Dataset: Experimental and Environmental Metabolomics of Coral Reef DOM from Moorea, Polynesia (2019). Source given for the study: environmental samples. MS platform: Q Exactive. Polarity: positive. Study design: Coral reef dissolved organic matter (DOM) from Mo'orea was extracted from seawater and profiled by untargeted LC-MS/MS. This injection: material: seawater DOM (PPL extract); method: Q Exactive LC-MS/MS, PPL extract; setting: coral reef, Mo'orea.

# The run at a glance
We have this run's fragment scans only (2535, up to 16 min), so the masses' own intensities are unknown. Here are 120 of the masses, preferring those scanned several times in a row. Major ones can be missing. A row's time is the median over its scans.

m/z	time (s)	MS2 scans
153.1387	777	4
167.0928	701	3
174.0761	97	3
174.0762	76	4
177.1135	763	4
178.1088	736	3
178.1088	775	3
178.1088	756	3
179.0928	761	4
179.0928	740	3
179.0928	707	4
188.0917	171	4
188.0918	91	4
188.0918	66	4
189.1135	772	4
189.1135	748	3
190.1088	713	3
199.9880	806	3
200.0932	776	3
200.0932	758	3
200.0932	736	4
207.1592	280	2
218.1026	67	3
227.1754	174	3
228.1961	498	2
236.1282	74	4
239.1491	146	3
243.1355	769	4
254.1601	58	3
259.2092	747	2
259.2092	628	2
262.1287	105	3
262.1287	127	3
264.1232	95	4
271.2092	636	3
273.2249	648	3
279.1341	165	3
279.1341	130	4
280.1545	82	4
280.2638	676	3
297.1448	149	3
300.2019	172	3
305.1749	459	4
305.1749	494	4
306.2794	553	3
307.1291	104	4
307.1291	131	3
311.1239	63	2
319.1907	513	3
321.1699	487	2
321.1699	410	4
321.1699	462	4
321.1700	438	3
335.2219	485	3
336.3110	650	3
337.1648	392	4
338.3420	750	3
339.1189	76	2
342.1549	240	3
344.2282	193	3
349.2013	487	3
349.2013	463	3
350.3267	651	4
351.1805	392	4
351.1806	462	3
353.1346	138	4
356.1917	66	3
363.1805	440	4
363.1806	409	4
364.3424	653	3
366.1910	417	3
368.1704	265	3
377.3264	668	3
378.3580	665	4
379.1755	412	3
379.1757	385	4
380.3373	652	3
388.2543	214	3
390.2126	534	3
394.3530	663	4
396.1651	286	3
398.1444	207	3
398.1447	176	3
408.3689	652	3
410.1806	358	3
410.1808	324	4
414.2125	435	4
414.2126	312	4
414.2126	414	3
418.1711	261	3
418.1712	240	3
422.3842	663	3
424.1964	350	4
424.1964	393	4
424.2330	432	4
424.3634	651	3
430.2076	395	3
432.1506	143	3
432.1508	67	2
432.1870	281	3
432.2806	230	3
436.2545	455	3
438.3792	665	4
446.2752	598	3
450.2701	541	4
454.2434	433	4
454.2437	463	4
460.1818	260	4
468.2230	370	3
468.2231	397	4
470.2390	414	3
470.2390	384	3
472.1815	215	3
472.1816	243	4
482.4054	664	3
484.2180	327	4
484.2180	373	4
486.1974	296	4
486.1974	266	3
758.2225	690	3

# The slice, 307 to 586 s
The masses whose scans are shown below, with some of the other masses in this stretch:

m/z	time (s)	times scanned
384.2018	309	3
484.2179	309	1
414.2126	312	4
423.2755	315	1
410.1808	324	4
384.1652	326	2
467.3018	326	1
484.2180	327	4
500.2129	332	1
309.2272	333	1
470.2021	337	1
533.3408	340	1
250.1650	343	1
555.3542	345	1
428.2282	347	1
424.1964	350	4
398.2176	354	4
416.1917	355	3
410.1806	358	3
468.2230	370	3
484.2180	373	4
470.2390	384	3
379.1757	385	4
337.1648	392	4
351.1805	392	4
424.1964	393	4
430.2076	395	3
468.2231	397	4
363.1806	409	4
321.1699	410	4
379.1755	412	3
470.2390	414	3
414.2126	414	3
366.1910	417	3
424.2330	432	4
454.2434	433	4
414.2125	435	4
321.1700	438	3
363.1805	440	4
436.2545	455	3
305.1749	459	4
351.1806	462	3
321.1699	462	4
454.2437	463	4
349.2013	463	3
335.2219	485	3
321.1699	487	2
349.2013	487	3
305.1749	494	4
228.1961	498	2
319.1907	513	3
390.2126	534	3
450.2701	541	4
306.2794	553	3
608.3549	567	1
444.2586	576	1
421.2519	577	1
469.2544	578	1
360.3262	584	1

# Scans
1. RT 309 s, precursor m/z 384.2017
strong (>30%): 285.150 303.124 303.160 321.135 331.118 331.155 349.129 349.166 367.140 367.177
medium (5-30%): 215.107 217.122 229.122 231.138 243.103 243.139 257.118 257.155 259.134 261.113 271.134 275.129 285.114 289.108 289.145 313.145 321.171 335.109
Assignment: C19H30NO7+; most likely C19H26O7 as [M+NH4]+. No structure assigned.

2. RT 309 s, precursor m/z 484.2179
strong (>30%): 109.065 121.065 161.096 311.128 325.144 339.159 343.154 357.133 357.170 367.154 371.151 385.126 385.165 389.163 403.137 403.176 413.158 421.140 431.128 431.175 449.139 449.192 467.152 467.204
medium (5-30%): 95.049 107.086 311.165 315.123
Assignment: C23H34NO10+; most likely C23H30O10 as [M+NH4]+. No structure assigned.

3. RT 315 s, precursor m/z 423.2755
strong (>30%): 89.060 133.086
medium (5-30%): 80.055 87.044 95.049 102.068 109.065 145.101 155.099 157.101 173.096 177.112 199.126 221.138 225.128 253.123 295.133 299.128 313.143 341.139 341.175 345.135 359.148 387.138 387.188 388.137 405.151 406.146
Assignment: Low-mass fragments fit 145.101 C11H13+, 133.086 C6H13O3+, 109.065 C7H9O+, 89.060 C4H9O2+, 87.044 C4H7O2+. Often a marker: 133.086 (polyethylene glycol unit), 89.060 (polyethylene glycol unit); isomers are possible. Ranked ion formulas (unconfirmed): C24H39O6+, score 0.15.

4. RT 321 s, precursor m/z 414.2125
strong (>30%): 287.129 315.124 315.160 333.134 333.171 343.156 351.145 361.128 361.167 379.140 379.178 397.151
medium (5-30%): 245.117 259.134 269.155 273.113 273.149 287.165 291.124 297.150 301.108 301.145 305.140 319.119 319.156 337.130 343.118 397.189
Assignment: C20H32NO8+; most likely C20H28O8 as [M+NH4]+. No structure assigned.

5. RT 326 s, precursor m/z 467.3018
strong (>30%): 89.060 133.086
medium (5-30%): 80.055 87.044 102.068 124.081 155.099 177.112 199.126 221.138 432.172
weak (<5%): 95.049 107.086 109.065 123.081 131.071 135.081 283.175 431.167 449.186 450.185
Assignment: Low-mass fragments fit 133.086 C6H13O3+, 89.060 C4H9O2+, 87.044 C4H7O2+. Often a marker: 133.086 (polyethylene glycol unit), 89.060 (polyethylene glycol unit); isomers are possible. Ranked ion formulas (unconfirmed): C26H43O7+, score 0.20.

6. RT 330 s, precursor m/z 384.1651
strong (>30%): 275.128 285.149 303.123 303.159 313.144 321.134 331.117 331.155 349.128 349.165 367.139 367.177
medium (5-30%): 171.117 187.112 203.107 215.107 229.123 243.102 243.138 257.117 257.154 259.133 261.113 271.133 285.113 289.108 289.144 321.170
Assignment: Losses from the precursor: NH3 to 367.139, H2O + NH3 to 349.128. C18H26NO8+; most likely C18H22O8 as [M+NH4]+. No structure assigned. Estimated probability 0.95.

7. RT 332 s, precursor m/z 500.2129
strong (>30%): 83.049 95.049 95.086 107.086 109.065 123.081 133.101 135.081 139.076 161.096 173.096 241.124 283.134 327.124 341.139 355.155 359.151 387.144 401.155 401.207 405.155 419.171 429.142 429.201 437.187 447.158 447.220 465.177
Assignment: Losses from the precursor: H2O + NH3 to 465.177. Tentative composition C23H34NO11+. Estimated probability 0.56.

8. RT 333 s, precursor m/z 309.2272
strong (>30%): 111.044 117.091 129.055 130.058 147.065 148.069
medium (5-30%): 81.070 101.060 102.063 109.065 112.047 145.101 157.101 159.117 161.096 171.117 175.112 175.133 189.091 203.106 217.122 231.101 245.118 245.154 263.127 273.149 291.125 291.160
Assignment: Tentative composition C15H33O6+. Estimated probability 0.64.

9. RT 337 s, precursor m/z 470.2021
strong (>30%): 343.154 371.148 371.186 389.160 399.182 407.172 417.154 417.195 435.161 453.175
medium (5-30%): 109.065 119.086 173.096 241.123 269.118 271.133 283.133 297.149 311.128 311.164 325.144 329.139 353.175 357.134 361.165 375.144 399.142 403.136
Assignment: Losses from the precursor: NH3 to 453.175. C22H32NO10+; most likely C22H28O10 as [M+NH4]+. No structure assigned. Estimated probability 0.95.

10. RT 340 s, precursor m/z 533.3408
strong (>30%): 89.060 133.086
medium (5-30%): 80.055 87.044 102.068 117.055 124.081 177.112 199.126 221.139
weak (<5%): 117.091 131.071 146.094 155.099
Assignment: Low-mass fragments fit 133.086 C6H13O3+, 117.055 C5H9O3+, 89.060 C4H9O2+, 87.044 C4H7O2+. Often a marker: 133.086 (polyethylene glycol unit), 89.060 (polyethylene glycol unit); isomers are possible.

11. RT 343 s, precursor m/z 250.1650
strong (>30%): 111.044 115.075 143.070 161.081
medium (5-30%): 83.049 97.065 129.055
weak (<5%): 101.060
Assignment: C11H24NO5+; most likely C11H20O5 as [M+NH4]+. No structure assigned. Estimated probability 0.99.
Ranked candidates for C11H20O5 [M+NH4]+: 0.11 7-(4-hydroxybutoxy)-7-oxoheptanoic acid, O=C(O)CCCCCC(=O)OCCCCO; 0.08 6-O-(4-hydroxybutyl) 1-O-methyl hexanedioate, COC(=O)CCCCC(=O)OCCCCO; 0.81 none of these

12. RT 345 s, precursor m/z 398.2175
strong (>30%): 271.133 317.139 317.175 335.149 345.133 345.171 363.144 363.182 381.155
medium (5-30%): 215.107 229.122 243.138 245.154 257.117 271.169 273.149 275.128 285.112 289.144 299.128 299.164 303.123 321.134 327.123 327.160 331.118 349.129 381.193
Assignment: Losses from the precursor: H2O + NH3 to 363.182. C20H32NO7+; most likely C20H28O7 as [M+NH4]+. No structure assigned. Estimated probability 0.97.

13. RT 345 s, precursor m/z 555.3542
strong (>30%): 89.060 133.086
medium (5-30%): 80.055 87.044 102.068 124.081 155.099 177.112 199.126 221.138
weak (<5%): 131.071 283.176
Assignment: Low-mass fragments fit 133.086 C6H13O3+, 89.060 C4H9O2+, 87.044 C4H7O2+. Often a marker: 133.086 (polyethylene glycol unit), 89.060 (polyethylene glycol unit); isomers are possible.

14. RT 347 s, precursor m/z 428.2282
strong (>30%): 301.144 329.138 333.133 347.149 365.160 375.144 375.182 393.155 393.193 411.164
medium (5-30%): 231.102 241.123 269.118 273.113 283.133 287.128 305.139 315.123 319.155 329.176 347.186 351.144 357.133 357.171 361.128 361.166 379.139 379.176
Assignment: C21H34NO8+; most likely C21H30O8 as [M+NH4]+. No structure assigned. Estimated probability 0.94.

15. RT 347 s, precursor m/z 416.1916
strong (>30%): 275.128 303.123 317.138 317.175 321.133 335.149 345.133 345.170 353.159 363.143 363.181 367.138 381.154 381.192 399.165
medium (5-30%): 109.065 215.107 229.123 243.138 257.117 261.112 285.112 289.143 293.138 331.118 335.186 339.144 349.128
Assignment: Losses from the precursor: NH3 to 399.165, H2O + NH3 to 381.154. C19H30NO9+; most likely C19H26O9 as [M+NH4]+. No structure assigned. Estimated probability 0.90.

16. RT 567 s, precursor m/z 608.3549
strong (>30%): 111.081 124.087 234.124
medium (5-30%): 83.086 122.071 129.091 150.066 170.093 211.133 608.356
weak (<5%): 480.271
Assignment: Tentative composition C29H52NO12+. The selected precursor is its M+2 isotope peak.

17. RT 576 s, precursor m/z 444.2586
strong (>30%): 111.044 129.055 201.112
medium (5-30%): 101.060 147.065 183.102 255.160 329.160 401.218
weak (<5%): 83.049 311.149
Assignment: Tentative composition C20H39NNaO8+. This ion alone may not settle the call. Estimated probability 0.65.

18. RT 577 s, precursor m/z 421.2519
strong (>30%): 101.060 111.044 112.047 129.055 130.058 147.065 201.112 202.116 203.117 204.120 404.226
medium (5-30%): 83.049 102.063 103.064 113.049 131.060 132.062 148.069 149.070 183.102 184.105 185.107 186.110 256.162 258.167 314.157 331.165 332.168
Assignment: Probably not a sample metabolite as such: magnesium adduct ion, MgC18H39NO8+. Estimated probability 0.69.

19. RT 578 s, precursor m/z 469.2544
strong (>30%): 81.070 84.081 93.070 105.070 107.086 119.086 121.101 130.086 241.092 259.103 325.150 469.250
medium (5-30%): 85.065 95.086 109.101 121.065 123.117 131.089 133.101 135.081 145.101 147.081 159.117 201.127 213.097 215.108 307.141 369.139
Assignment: Tentative composition C23H37N2O8+. This ion alone may not settle the call. Estimated probability 0.51.

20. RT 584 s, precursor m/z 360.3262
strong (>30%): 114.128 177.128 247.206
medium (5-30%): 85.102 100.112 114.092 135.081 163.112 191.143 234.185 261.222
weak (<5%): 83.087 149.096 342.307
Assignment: C24H42NO+; most likely C24H41NO as [M+H]+. No structure assigned. Estimated probability 0.73.

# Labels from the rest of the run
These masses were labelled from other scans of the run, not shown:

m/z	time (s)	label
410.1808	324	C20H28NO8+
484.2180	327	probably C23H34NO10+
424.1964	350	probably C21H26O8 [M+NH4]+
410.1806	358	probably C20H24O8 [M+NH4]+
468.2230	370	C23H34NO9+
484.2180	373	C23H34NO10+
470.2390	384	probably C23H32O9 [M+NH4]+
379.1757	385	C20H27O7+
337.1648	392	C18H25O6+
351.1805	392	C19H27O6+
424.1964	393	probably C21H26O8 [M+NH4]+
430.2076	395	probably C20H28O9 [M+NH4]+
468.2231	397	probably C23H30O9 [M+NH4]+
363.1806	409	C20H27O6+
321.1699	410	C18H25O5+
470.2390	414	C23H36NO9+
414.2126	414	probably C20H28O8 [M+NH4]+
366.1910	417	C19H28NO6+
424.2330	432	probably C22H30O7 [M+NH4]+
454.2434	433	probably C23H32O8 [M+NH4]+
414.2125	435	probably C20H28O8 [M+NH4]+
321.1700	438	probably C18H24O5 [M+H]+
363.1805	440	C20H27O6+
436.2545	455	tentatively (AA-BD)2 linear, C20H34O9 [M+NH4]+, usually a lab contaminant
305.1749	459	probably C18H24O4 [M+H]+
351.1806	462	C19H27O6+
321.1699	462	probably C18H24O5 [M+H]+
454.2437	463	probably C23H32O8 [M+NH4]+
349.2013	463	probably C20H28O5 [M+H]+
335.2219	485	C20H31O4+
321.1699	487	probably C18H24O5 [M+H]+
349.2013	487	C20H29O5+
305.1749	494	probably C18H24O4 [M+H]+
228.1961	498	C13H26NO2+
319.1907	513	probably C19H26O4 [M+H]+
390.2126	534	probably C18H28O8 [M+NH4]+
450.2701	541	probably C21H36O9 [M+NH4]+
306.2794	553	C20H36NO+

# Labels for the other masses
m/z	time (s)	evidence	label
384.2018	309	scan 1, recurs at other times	probably C19H26O7 [M+NH4]+ (perhaps background, or a peak's tail)
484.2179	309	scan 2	probably C23H30O10 [M+NH4]+
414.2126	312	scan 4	probably C20H28O8 [M+NH4]+
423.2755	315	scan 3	not assigned
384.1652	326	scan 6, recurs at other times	probably C18H22O8 [M+NH4]+ (perhaps background, or a peak's tail)
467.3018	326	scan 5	not assigned
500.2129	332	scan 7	tentatively C23H34NO11+
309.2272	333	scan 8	tentatively C15H33O6+
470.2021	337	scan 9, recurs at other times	probably C22H28O10 [M+NH4]+ (perhaps background, or a peak's tail)
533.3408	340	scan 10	not assigned
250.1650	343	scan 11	probably C11H20O5 [M+NH4]+
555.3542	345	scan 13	not assigned
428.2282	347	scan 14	probably C21H30O8 [M+NH4]+
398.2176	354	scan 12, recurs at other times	probably C20H28O7 [M+NH4]+ (perhaps background, or a peak's tail)
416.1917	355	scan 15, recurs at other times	probably C19H26O9 [M+NH4]+ (perhaps background, or a peak's tail)
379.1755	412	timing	probably [M+H-H2O]+ of the molecule that gives 414.2126 (C20H28O8)
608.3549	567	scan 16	perhaps an isotope peak of C29H52NO12+
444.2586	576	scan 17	tentatively C20H39NNaO8+
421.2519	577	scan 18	probably a magnesium adduct ion
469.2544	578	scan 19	tentatively C23H37N2O8+
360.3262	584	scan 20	probably C24H41NO [M+H]+

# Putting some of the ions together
- At 414 s, 2 masses probably come from one molecule, C20H28O8: 414.2126 [M+NH4]+ and 379.1755 [M+H-H2O]+.